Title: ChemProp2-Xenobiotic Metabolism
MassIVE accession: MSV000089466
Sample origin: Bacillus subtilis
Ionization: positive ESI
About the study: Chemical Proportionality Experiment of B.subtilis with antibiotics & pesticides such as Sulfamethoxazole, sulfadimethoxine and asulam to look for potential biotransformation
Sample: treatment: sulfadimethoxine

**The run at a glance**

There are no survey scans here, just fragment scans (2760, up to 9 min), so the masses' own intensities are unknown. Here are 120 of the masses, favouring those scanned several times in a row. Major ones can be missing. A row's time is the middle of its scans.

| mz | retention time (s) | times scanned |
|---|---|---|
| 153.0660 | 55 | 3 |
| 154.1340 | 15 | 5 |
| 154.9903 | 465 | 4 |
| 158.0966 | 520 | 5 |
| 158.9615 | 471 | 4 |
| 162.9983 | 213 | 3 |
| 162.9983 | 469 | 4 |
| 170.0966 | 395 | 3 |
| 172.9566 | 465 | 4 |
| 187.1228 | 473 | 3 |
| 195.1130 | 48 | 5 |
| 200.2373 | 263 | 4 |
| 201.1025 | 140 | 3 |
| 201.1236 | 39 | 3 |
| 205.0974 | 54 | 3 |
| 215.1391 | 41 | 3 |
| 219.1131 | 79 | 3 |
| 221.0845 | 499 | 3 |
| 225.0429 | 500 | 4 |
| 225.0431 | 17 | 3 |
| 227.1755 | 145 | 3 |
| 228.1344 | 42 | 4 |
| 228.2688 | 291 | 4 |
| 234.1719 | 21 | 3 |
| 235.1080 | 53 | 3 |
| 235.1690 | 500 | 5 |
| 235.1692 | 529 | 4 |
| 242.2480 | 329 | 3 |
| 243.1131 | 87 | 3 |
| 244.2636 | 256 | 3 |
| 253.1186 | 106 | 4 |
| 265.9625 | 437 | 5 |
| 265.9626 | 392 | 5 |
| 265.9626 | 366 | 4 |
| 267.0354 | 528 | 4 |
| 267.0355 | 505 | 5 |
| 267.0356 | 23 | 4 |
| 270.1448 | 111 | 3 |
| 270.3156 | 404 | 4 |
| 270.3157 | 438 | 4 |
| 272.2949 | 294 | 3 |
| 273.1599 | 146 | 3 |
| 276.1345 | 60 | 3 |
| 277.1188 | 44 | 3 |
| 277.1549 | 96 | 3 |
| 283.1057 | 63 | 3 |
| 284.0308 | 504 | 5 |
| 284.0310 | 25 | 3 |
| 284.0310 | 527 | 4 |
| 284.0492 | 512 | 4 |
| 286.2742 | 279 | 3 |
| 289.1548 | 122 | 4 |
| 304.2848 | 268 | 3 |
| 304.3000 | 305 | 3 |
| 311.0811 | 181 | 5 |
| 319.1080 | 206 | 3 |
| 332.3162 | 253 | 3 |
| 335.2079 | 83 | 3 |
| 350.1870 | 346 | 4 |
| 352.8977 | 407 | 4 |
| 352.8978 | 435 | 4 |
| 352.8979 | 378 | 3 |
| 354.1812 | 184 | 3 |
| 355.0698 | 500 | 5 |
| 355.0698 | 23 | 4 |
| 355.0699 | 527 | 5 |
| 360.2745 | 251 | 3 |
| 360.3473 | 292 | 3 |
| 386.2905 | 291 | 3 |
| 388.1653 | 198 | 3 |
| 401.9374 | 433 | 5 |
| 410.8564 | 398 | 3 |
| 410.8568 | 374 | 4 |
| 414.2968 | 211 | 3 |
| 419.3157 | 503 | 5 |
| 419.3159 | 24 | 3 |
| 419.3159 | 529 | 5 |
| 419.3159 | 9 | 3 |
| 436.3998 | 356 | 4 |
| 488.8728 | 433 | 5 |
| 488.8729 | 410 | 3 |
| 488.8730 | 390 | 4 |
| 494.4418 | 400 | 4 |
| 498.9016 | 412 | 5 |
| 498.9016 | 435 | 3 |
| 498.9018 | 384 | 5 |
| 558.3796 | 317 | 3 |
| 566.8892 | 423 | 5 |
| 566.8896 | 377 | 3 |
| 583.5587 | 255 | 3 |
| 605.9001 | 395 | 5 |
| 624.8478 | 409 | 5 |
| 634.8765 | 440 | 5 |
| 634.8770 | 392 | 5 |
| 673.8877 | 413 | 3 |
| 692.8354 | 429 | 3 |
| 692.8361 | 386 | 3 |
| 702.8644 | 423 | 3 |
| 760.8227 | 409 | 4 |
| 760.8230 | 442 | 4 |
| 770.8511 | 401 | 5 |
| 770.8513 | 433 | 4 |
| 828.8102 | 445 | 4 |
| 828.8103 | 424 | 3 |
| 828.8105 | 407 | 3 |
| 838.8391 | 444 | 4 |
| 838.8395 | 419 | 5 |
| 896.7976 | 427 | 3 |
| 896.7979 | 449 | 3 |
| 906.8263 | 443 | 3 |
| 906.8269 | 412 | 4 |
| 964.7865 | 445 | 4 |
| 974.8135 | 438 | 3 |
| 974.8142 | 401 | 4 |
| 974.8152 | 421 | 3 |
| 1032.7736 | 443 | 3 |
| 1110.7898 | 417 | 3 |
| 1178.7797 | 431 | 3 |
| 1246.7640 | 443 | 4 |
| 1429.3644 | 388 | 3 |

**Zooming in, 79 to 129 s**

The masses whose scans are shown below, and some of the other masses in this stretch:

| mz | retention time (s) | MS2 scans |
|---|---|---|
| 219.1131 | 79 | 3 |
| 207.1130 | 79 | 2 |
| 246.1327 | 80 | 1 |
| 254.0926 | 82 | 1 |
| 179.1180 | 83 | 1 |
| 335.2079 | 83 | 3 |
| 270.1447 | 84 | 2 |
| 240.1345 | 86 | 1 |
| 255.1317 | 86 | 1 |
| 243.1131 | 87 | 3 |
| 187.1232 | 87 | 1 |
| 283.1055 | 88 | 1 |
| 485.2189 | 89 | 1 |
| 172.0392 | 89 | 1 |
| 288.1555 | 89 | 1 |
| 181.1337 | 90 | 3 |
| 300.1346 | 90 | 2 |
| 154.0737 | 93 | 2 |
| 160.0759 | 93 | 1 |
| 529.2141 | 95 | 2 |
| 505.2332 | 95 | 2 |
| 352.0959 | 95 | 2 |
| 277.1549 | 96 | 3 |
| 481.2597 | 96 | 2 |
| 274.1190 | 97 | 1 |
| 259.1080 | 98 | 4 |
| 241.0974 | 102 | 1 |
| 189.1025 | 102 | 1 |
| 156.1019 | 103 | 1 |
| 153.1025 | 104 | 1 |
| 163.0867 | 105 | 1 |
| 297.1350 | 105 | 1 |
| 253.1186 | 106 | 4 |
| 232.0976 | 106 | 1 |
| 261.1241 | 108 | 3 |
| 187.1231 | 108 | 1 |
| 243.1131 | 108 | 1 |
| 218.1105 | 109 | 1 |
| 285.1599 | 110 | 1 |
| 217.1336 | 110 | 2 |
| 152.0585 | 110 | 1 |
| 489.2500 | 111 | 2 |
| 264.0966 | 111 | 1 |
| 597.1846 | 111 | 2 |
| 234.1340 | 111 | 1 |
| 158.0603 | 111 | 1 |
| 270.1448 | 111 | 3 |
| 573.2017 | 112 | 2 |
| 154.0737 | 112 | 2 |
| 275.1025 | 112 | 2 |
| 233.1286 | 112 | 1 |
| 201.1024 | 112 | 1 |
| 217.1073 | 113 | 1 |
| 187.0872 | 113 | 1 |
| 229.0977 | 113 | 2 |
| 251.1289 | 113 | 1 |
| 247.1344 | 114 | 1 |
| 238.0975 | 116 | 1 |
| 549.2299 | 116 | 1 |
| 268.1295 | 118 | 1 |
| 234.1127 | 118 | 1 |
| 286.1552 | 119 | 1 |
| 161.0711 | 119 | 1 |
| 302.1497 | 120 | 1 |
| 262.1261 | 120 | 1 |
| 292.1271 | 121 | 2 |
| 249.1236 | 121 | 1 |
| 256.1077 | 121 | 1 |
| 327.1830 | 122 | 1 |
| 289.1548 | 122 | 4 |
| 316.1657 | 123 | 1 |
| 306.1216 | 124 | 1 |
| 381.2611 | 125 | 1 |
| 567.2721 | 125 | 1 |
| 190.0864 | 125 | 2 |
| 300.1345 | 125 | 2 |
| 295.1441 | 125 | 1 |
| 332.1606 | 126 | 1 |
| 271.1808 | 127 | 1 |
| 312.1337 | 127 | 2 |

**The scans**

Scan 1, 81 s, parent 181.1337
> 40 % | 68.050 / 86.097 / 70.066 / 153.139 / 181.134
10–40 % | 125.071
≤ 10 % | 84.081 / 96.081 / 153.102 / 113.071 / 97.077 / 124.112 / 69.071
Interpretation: Ion formula C10H17N2O+; adduct and structure open. Confidence 0.97.
Peak assignments:
m/z 181.134 precursor
m/z 153.139 C9H17N2+
m/z 153.102 C8H13N2O+
m/z 125.071 C6H9N2O+
m/z 124.112 C8H14N+
m/z 113.071 C5H9N2O+
m/z 97.077 C5H9N2+
m/z 96.081 C6H10N+
m/z 86.097 C5H12N+
m/z 84.081 C5H10N+
m/z 70.066 C4H8N+
m/z 68.050 C4H6N+

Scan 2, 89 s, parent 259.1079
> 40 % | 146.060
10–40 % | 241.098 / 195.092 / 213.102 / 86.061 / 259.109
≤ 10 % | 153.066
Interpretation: Ion formula C14H15N2O3+; adduct and structure open. Confidence 1.00.
Candidates for C14H14N2O3 [M+H]+, with the chance of each:
O=C1C(=Cc2ccccc2)NC(=O)C2(O)CCCN12, p=0.14
O=C1CCCN1C(=O)Cc1c[nH]c2ccc(O)cc12 (in silico), p=0.05
none of these, p=0.81
Peak assignments:
m/z 259.109 precursor
m/z 241.098 C14H13N2O2+
m/z 213.102 C13H13N2O+
m/z 195.092 C13H11N2+
m/z 153.066 C7H9N2O2+
m/z 146.060 C9H8NO+
m/z 86.061 C4H8NO+

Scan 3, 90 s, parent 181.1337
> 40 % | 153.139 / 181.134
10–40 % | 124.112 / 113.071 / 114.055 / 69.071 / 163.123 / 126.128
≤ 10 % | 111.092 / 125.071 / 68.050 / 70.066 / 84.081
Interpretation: Ion formula C10H17N2O+; adduct and structure open. Confidence 1.00.
Peak assignments:
m/z 181.134 precursor
m/z 163.123 C10H15N2+
m/z 153.139 C9H17N2+
m/z 126.128 C8H16N+
m/z 125.071 C6H9N2O+
m/z 124.112 C8H14N+
m/z 113.071 C5H9N2O+
m/z 111.092 C6H11N2+
m/z 84.081 C5H10N+
m/z 70.066 C4H8N+
m/z 69.071 C5H9+
m/z 68.050 C4H6N+

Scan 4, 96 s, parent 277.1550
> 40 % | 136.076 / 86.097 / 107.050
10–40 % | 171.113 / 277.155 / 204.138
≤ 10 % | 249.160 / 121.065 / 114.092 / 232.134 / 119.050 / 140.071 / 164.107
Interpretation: [M+H]+, C15H20N2O3, CC(C)CC1NC(=O)C(Cc2ccc(O)cc2)NC1=O, Cyclo(Tyr-Leu) [level 2] Regioisomers cannot be ruled out by MS2.
Peak assignments:
m/z 277.155 precursor
m/z 249.160 C14H21N2O2+
m/z 232.134 C14H18NO2+
m/z 204.138 C13H18NO+
m/z 171.113 C8H15N2O2+
m/z 136.076 C8H10NO+
m/z 121.065 C8H9O+
m/z 119.050 C8H7O+
m/z 114.092 C6H12NO+
m/z 107.050 C7H7O+
m/z 86.097 C5H12N+

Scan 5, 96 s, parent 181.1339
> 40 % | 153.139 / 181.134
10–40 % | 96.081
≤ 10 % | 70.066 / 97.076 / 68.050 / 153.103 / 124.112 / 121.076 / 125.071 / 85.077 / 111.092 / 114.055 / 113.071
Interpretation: Ion formula C10H17N2O+; adduct and structure open. Confidence 1.00.
Peak assignments:
m/z 181.134 precursor
m/z 153.139 C9H17N2+
m/z 153.103 C8H13N2O+
m/z 125.071 C6H9N2O+
m/z 124.112 C8H14N+
m/z 121.076 C7H9N2+
m/z 113.071 C5H9N2O+
m/z 111.092 C6H11N2+
m/z 97.076 C5H9N2+
m/z 96.081 C6H10N+
m/z 85.077 C4H9N2+
m/z 70.066 C4H8N+
m/z 68.050 C4H6N+

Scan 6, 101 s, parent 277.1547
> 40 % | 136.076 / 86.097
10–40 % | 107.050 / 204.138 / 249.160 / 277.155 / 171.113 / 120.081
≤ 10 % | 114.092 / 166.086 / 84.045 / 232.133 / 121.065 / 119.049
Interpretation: C15H20N2O3, seen as [M+H]+. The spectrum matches Cyclo(Tyr-Leu), CC(C)CC1NC(=O)C(Cc2ccc(O)cc2)NC1=O (MSI level 2). No standard was run, so an isomer is possible.
Peak assignments:
m/z 277.155 precursor
m/z 249.160 C14H21N2O2+
m/z 232.133 C14H18NO2+
m/z 204.138 C13H18NO+
m/z 171.113 C8H15N2O2+
m/z 136.076 C8H10NO+
m/z 121.065 C8H9O+
m/z 119.049 C8H7O+
m/z 114.092 C6H12NO+
m/z 107.050 C7H7O+
m/z 86.097 C5H12N+

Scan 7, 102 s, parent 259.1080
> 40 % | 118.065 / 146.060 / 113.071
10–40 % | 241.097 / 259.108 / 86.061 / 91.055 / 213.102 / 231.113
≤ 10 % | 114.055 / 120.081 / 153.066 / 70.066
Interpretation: Ion formula C14H15N2O3+; adduct and structure open. Confidence 1.00.
Peak assignments:
m/z 259.108 precursor
m/z 241.097 C14H13N2O2+
m/z 231.113 C13H15N2O2+
m/z 213.102 C13H13N2O+
m/z 146.060 C9H8NO+
m/z 120.081 C8H10N+
m/z 118.065 C8H8N+
m/z 114.055 C5H8NO2+
m/z 113.071 C5H9N2O+
m/z 91.055 C7H7+
m/z 86.061 C4H8NO+

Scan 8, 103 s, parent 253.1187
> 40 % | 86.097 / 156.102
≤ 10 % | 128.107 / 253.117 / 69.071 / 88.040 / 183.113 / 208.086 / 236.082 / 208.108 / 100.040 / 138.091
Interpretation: Ion formula C12H17N2O4+; adduct and structure open. Confidence 0.98.
Peak assignments:
m/z 253.117 precursor
m/z 183.113 C9H15N2O2+
m/z 156.102 C8H14NO2+
m/z 128.107 C7H14NO+
m/z 88.040 C3H6NO2+
m/z 86.097 C5H12N+
m/z 69.071 C5H9+

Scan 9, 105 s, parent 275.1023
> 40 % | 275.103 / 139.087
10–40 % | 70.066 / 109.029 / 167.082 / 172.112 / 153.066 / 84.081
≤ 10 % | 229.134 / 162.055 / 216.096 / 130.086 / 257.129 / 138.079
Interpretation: Tentative composition C14H15N2O4+. This ion alone may not settle the call. Confidence 0.52.
Peak assignments:
m/z 275.103 precursor
m/z 172.112 C12H14N+
m/z 167.082 C8H11N2O2+
m/z 162.055 C9H8NO2+
m/z 153.066 C7H9N2O2+
m/z 139.087 C7H11N2O+
m/z 138.079 C7H10N2O+•
m/z 109.029 C6H5O2+
m/z 84.081 C5H10N+
m/z 70.066 C4H8N+

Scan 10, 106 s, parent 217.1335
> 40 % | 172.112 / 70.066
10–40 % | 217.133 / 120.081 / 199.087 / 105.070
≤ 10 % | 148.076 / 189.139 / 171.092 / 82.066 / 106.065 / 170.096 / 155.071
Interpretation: Ion formula C13H17N2O+; adduct and structure open. Possibly formed in the source. Confidence 1.00.
Peak assignments:
m/z 217.133 precursor
m/z 189.139 C12H17N2+
m/z 172.112 C12H14N+
m/z 171.092 C11H11N2+
m/z 148.076 C9H10NO+
m/z 120.081 C8H10N+
m/z 105.070 C8H9+
m/z 82.066 C5H8N+
m/z 70.066 C4H8N+

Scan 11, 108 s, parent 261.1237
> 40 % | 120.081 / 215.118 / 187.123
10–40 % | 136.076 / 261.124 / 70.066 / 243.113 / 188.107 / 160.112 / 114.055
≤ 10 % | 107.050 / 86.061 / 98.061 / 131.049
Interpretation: Likely cyclo(-L-Phe-D-6-Hyp), O=C1C(Cc2ccccc2)N=C(O)C2(O)CCCN12 or a close isomer (C14H16N2O3, [M+H]+). Confidence 0.71.
Peak assignments:
m/z 261.124 precursor
m/z 243.113 C14H15N2O2+
m/z 215.118 C13H15N2O+
m/z 188.107 C12H14NO+
m/z 187.123 C12H15N2+
m/z 160.112 C11H14N+
m/z 136.076 C8H10NO+
m/z 131.049 C9H7O+
m/z 120.081 C8H10N+
m/z 114.055 C5H8NO2+
m/z 107.050 C7H7O+
m/z 98.061 C5H8NO+
m/z 86.061 C4H8NO+
m/z 70.066 C4H8N+

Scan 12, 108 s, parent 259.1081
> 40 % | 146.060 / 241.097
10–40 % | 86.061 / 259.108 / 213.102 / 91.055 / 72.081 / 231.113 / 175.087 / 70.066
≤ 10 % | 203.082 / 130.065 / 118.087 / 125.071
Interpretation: Ion formula C14H15N2O3+; adduct and structure open. Confidence 1.00.
Candidates for C14H14N2O3 [M+H]+, with the chance of each:
O=C1C(=Cc2ccccc2)NC(=O)C2(O)CCCN12, p=0.13
O=C1CCCN1C(=O)Cc1c[nH]c2ccc(O)cc12 (in silico), p=0.05
none of these, p=0.82
Peak assignments:
m/z 259.108 precursor
m/z 241.097 C14H13N2O2+
m/z 231.113 C13H15N2O2+
m/z 213.102 C13H13N2O+
m/z 203.082 C11H11N2O2+
m/z 175.087 C10H11N2O+
m/z 146.060 C9H8NO+
m/z 130.065 C9H8N+
m/z 125.071 C6H9N2O+
m/z 91.055 C7H7+
m/z 86.061 C4H8NO+
m/z 72.081 C4H10N+
m/z 70.066 C4H8N+

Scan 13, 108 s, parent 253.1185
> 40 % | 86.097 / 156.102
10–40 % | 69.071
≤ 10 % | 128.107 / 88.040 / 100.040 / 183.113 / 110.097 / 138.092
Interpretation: Ion formula C12H17N2O4+; adduct and structure open. Confidence 0.98.
Peak assignments:
m/z 183.113 C9H15N2O2+
m/z 156.102 C8H14NO2+
m/z 128.107 C7H14NO+
m/z 100.040 C4H6NO2+
m/z 88.040 C3H6NO2+
m/z 86.097 C5H12N+
m/z 69.071 C5H9+

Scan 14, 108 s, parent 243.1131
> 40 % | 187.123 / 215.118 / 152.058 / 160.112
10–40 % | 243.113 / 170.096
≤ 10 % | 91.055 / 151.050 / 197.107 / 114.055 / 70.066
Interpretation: Ion formula C14H15N2O2+; adduct and structure open. Confidence 1.00.
Peak assignments:
m/z 243.113 precursor
m/z 215.118 C13H15N2O+
m/z 197.107 C13H13N2+
m/z 187.123 C12H15N2+
m/z 170.096 C12H12N+
m/z 160.112 C11H14N+
m/z 152.058 C7H8N2O2+•
m/z 151.050 C7H7N2O2+
m/z 114.055 C5H8NO2+
m/z 91.055 C7H7+

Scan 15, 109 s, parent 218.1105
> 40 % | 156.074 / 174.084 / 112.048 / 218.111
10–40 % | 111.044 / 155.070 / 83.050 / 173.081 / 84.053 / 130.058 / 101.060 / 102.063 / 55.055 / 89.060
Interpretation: Ion formula C10H17O5+; adduct and structure open. What was isolated is the M+1 isotope of that ion.

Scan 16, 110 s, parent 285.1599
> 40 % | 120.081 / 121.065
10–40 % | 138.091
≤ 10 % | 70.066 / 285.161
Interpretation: Tentatively 2-amino-N-[2-(4-hydroxyphenyl)ethyl]-3-phenylpropanamide, NC(Cc1ccccc1)C(=O)NCCc1ccc(O)cc1 (C17H20N2O2, [M+H]+). Confidence 0.63. Likely class: Carboxylic acids and derivatives.
Candidates for C17H20N2O2 [M+H]+, with the chance of each:
2-amino-N-[2-(4-hydroxyphenyl)ethyl]-3-phenylpropanamide, NC(Cc1ccccc1)C(=O)NCCc1ccc(O)cc1, p=0.63
none of these, p=0.37
Peak assignments:
m/z 285.161 precursor
m/z 138.091 C8H12NO+
m/z 121.065 C8H9O+
m/z 120.081 C8H10N+
m/z 70.066 C4H8N+

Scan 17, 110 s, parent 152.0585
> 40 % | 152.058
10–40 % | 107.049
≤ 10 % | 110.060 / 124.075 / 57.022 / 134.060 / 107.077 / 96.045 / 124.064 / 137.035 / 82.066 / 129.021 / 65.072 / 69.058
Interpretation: Precursor loses CO to 124.064. Low-mass fragments fit 110.060 C6H8NO+, 107.049 C7H7O+, 96.045 C5H6NO+. Formula: undetermined. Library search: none.

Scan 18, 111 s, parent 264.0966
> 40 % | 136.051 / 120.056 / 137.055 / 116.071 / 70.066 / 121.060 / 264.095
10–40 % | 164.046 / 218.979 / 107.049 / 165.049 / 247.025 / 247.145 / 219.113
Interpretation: Tentative composition C15H11N4O+. What was isolated is the M+1 isotope of that ion.

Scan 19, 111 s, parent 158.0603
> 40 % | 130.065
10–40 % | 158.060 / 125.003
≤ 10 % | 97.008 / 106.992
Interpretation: Tentatively Indole-3-acetic acid, O=C(O)Cc1c[nH]c2ccccc12 (C10H9NO2, [M+H-H2O]+). Confidence 0.59. Likely class: Indoles and derivatives.
Candidates for C10H9NO2 [M+H-H2O]+, with the chance of each:
Indole-3-acetic acid, O=C(O)Cc1c[nH]c2ccccc12, p=0.59
none of these, p=0.41
Peak assignments:
m/z 158.060 precursor
m/z 130.065 C9H8N+

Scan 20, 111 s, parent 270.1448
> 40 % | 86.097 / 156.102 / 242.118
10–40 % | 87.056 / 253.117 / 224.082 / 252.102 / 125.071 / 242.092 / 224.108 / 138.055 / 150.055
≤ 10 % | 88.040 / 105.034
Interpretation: Tentative composition C12H20N3O4+. Confidence 0.59.
Peak assignments:
m/z 156.102 C8H14NO2+
m/z 150.055 C8H8NO2+
m/z 138.055 C7H8NO2+
m/z 125.071 C6H9N2O+
m/z 105.034 C7H5O+
m/z 88.040 C3H6NO2+
m/z 87.056 C3H7N2O+
m/z 86.097 C5H12N+

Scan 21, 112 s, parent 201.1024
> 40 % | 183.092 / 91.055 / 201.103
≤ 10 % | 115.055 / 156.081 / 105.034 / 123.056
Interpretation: Ion C12H13N2O+, likely [M+H]+ of C12H12N2O; structure open. Confidence 0.96.
Candidates for C12H12N2O [M+H]+, with the chance of each:
1-(1H-imidazol-5-yl)-3-phenylpropan-1-one, O=C(CCc1ccccc1)c1cnc[nH]1, p=0.18
none of these, p=0.82
Peak assignments:
m/z 201.103 precursor
m/z 183.092 C12H11N2+
m/z 156.081 C11H10N+
m/z 115.055 C9H7+
m/z 91.055 C7H7+

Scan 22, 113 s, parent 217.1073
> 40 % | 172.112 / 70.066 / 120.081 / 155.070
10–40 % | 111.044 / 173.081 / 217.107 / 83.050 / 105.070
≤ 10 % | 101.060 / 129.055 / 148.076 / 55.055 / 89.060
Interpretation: Low-mass fragments fit 155.070 C8H11O3+, 129.055 C6H9O3+, 120.081 C8H10N+, 111.044 C6H7O2+, 101.060 C5H9O2+, 89.060 C4H9O2+, 83.050 C5H7O+. Possible markers: 120.081 (phenylalanine immonium). Formula: undetermined. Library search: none.

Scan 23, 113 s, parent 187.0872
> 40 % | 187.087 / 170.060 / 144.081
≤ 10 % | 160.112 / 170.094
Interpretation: Ion C11H11N2O+, likely [M+H]+ of C11H10N2O; structure open. Confidence 0.93.
Candidates for C11H10N2O [M+H]+, with the chance of each:
3,9-dihydro-2H-pyrido[3,4-b]indol-1-ol, OC1=c2[nH]c3ccccc3c2=CCN1, p=0.11
1,2,4,9-tetrahydropyrido[3,4-b]indol-3-one, O=C1Cc2c([nH]c3ccccc23)CN1, p=0.03
none of these, p=0.86
Peak assignments:
m/z 187.087 precursor
m/z 170.060 C11H8NO+
m/z 144.081 C10H10N+

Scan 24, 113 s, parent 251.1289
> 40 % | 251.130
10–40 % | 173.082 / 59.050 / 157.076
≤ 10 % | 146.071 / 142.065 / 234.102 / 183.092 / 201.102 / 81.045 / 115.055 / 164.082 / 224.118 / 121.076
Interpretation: Ion C15H15N4+, likely [M+H]+ of C15H14N4; structure open. Confidence 0.82.
Peak assignments:
m/z 251.130 precursor
m/z 234.102 C15H12N3+
m/z 183.092 C12H11N2+
m/z 173.082 C9H9N4+
m/z 157.076 C10H9N2+
m/z 146.071 C8H8N3+
m/z 142.065 C10H8N+
m/z 121.076 C7H9N2+
m/z 115.055 C9H7+
m/z 81.045 C4H5N2+

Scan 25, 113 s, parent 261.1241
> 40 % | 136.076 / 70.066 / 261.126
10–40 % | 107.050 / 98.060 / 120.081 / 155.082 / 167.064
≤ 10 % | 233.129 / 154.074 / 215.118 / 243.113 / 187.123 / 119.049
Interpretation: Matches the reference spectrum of cyclo(tyrosyl-prolyl). Formula C14H16N2O3, ion [M+H]+, structure O=C1C(Cc2ccc(O)cc2)N=C(O)C2CCCN12.
Peak assignments:
m/z 261.126 precursor
m/z 233.129 C13H17N2O2+
m/z 155.082 C7H11N2O2+
m/z 136.076 C8H10NO+ tyrosine immonium
m/z 119.049 C8H7O+
m/z 107.050 C7H7O+ hydroxybenzyl
m/z 98.060 C5H8NO+
m/z 70.066 C4H8N+ pyrrolinium (proline/pyrrolidine immonium)

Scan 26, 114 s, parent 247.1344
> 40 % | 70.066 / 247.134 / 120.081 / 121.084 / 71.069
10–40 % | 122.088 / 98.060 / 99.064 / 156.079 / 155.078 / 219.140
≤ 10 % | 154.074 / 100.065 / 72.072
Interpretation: Precursor loses CO to 219.140. Low-mass fragments fit 98.060 C5H8NO+, 70.066 C4H8N+. Possible markers: 70.066 (proline immonium). Formula: undetermined. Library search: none.

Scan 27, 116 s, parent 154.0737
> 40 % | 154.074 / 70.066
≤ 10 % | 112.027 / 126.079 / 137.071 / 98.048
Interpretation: Precursor loses C3H6 to 112.027. Low-mass fragments fit 137.071 C7H9N2O+. Formula: undetermined. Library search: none.

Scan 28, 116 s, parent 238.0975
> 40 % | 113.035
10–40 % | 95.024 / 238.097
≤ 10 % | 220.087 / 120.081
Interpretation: Ion C14H12N3O+, likely [M+H]+ of C14H11N3O; structure open. Some main peaks are unassigned, so the spectrum may be mixed.

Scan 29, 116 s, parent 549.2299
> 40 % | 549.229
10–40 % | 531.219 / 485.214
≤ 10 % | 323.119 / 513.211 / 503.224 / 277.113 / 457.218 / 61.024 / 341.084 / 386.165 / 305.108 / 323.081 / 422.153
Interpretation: Precursor loses H2O to 531.219, CH2O2 + H2O to 485.214. Ranked ion formulas (unconfirmed): C27H38ClN4O4S+, score 0.09. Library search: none.

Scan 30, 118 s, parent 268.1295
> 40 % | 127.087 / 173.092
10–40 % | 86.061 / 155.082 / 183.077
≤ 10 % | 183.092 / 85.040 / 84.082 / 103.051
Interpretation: Tentative composition C12H18N3O4+. Confidence 0.58.
Candidates for C12H17N3O4 [M+H]+, with the chance of each:
CCCC1NC(=O)N(CC(=O)N2CCCC2=O)C1=O (in silico), p=0.16
none of these, p=0.84
Peak assignments:
m/z 183.077 C8H11N2O3+
m/z 173.092 C7H13N2O3+
m/z 155.082 C7H11N2O2+
m/z 127.087 C6H11N2O+
m/z 86.061 C4H8NO+
m/z 85.040 C3H5N2O+
m/z 84.082 C5H10N+

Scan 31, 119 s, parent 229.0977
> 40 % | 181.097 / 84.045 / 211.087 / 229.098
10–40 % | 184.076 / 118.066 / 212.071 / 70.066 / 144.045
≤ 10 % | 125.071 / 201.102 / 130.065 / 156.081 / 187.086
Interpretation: Tentative composition C13H13N2O2+. Confidence 0.81.
Peak assignments:
m/z 229.098 precursor
m/z 212.071 C13H10NO2+
m/z 211.087 C13H11N2O+
m/z 201.102 C12H13N2O+
m/z 187.086 C11H11N2O+
m/z 184.076 C12H10NO+
m/z 156.081 C11H10N+
m/z 144.045 C9H6NO+
m/z 130.065 C9H8N+
m/z 125.071 C6H9N2O+
m/z 118.066 C8H8N+
m/z 84.045 C4H6NO+
m/z 70.066 C4H8N+

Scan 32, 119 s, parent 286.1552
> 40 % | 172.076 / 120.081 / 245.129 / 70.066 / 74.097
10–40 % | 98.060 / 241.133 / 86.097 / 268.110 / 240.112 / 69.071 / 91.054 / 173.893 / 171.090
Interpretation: Tentative composition C16H20N3O2+. Confidence 0.71.
Peak assignments:
m/z 245.129 C14H17N2O2+
m/z 172.076 C11H10NO+
m/z 120.081 C8H10N+
m/z 98.060 C5H8NO+
m/z 91.054 C7H7+
m/z 86.097 C5H12N+
m/z 74.097 C4H12N+
m/z 70.066 C4H8N+
m/z 69.071 C5H9+

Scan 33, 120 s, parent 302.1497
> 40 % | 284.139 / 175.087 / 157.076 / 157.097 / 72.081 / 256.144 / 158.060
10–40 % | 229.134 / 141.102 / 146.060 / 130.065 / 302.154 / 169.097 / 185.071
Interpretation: [M+H]+ of C16H19N3O3; a weak lead is CC(C)C1NC(=O)C2CC3(O)c4ccccc4NC3N2C1=O or something close to it. Confidence 0.60.
Peak assignments:
m/z 302.154 precursor
m/z 284.139 C16H18N3O2+
m/z 256.144 C15H18N3O+
m/z 229.134 C14H17N2O+
m/z 185.071 C11H9N2O+
m/z 175.087 C10H11N2O+
m/z 169.097 C8H13N2O2+
m/z 158.060 C10H8NO+
m/z 157.097 C7H13N2O2+
m/z 157.076 C10H9N2+
m/z 146.060 C9H8NO+
m/z 141.102 C7H13N2O+
m/z 130.065 C9H8N+
m/z 72.081 C4H10N+

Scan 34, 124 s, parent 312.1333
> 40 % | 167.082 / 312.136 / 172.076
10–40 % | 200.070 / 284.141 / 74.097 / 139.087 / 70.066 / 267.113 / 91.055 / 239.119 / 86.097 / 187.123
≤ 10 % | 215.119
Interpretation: Precursor loses CH3NO to 267.113. Low-mass fragments fit 167.082 C8H11N2O2+, 139.087 C7H11N2O+, 91.055 C7H7+, 86.097 C5H12N+, 74.097 C4H12N+, 70.066 C4H8N+. Possible markers: 70.066 (proline immonium). Formula: undetermined. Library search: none.

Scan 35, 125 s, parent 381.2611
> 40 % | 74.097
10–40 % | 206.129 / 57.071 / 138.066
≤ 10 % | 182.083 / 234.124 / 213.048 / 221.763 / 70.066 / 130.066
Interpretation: Low-mass fragments fit 74.097 C4H12N+. Formula: undetermined. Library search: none.

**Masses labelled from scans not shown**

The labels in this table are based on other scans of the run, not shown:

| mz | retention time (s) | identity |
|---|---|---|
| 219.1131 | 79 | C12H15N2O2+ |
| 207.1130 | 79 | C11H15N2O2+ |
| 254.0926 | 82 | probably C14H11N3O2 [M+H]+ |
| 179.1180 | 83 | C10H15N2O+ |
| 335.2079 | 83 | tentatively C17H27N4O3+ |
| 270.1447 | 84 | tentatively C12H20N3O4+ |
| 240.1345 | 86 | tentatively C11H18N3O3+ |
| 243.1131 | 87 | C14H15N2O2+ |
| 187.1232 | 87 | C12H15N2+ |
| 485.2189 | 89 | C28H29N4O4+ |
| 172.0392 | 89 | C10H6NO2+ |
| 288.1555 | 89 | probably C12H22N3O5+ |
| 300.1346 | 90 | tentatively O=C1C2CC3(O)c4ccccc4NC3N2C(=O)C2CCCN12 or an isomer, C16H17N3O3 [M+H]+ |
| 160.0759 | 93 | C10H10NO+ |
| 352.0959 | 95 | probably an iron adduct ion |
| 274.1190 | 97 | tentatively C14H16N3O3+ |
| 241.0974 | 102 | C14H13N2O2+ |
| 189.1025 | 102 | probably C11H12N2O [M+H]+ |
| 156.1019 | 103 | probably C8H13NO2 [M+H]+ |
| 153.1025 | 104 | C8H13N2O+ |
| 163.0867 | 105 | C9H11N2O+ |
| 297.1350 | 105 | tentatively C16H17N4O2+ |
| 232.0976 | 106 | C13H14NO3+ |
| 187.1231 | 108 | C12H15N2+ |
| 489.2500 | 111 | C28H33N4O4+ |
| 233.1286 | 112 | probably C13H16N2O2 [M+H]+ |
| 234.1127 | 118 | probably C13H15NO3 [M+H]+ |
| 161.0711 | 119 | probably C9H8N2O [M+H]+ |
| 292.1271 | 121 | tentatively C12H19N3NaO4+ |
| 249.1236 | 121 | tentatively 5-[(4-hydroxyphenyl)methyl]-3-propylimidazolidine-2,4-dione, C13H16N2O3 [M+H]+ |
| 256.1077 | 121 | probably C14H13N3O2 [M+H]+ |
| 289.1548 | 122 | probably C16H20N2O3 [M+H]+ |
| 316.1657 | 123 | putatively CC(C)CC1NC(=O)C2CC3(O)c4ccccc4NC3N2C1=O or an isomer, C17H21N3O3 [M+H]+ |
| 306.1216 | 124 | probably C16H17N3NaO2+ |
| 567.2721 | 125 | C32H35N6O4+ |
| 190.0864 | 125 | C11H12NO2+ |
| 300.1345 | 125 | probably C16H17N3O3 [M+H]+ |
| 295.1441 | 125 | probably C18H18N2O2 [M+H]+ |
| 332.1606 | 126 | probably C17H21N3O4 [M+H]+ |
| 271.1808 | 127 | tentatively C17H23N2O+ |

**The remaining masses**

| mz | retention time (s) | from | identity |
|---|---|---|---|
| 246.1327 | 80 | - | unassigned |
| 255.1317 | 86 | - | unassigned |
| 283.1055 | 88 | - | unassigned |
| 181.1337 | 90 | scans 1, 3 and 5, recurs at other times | C10H17N2O+ (perhaps background, or a peak's tail) |
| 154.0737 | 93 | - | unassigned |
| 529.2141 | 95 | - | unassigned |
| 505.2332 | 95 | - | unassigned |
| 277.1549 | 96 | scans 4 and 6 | putatively Cyclo(Tyr-Leu) or an isomer, C15H20N2O3 [M+H]+ |
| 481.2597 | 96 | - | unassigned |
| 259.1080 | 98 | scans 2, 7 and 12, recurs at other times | C14H15N2O3+ (perhaps background, or a peak's tail) |
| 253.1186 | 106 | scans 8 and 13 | C12H17N2O4+ |
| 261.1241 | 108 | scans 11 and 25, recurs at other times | likely cyclo(-L-Phe-D-6-Hyp) or an isomer, C14H16N2O3 [M+H]+ (perhaps background, or a peak's tail) |
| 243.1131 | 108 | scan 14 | C14H15N2O2+ |
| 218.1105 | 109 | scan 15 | perhaps an isotope peak of C10H17O5+ |
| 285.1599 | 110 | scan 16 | tentatively 2-amino-N-[2-(4-hydroxyphenyl)ethyl]-3-phenylpropanamide, C17H20N2O2 [M+H]+ |
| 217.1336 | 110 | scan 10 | C13H17N2O+ |
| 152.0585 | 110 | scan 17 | unassigned |
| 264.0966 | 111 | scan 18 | perhaps an isotope peak of C15H11N4O+ |
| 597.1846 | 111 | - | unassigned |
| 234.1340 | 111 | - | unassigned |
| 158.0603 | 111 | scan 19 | tentatively Indole-3-acetic acid, C10H9NO2 [M+H-H2O]+ |
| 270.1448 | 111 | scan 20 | tentatively C12H20N3O4+ |
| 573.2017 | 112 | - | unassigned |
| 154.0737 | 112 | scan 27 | unassigned |
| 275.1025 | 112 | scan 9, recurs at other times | tentatively C14H15N2O4+ (perhaps background, or a peak's tail) |
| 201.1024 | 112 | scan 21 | probably C12H12N2O [M+H]+ |
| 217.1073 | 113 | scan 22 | unassigned |
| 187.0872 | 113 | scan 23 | probably C11H10N2O [M+H]+ |
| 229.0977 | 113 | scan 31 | tentatively C13H13N2O2+ |
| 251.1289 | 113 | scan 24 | probably C15H14N4 [M+H]+ |
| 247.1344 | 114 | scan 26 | unassigned |
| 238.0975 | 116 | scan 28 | probably C14H11N3O [M+H]+ (the spectrum may be mixed) |
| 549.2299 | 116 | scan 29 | unassigned |
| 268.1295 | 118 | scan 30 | tentatively C12H18N3O4+ |
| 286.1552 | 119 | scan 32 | tentatively C16H20N3O2+ |
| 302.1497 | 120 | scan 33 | tentatively CC(C)C1NC(=O)C2CC3(O)c4ccccc4NC3N2C1=O or an isomer, C16H19N3O3 [M+H]+ |
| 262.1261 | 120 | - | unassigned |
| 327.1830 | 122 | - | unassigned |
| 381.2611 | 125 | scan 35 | unassigned |
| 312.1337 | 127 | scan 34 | unassigned |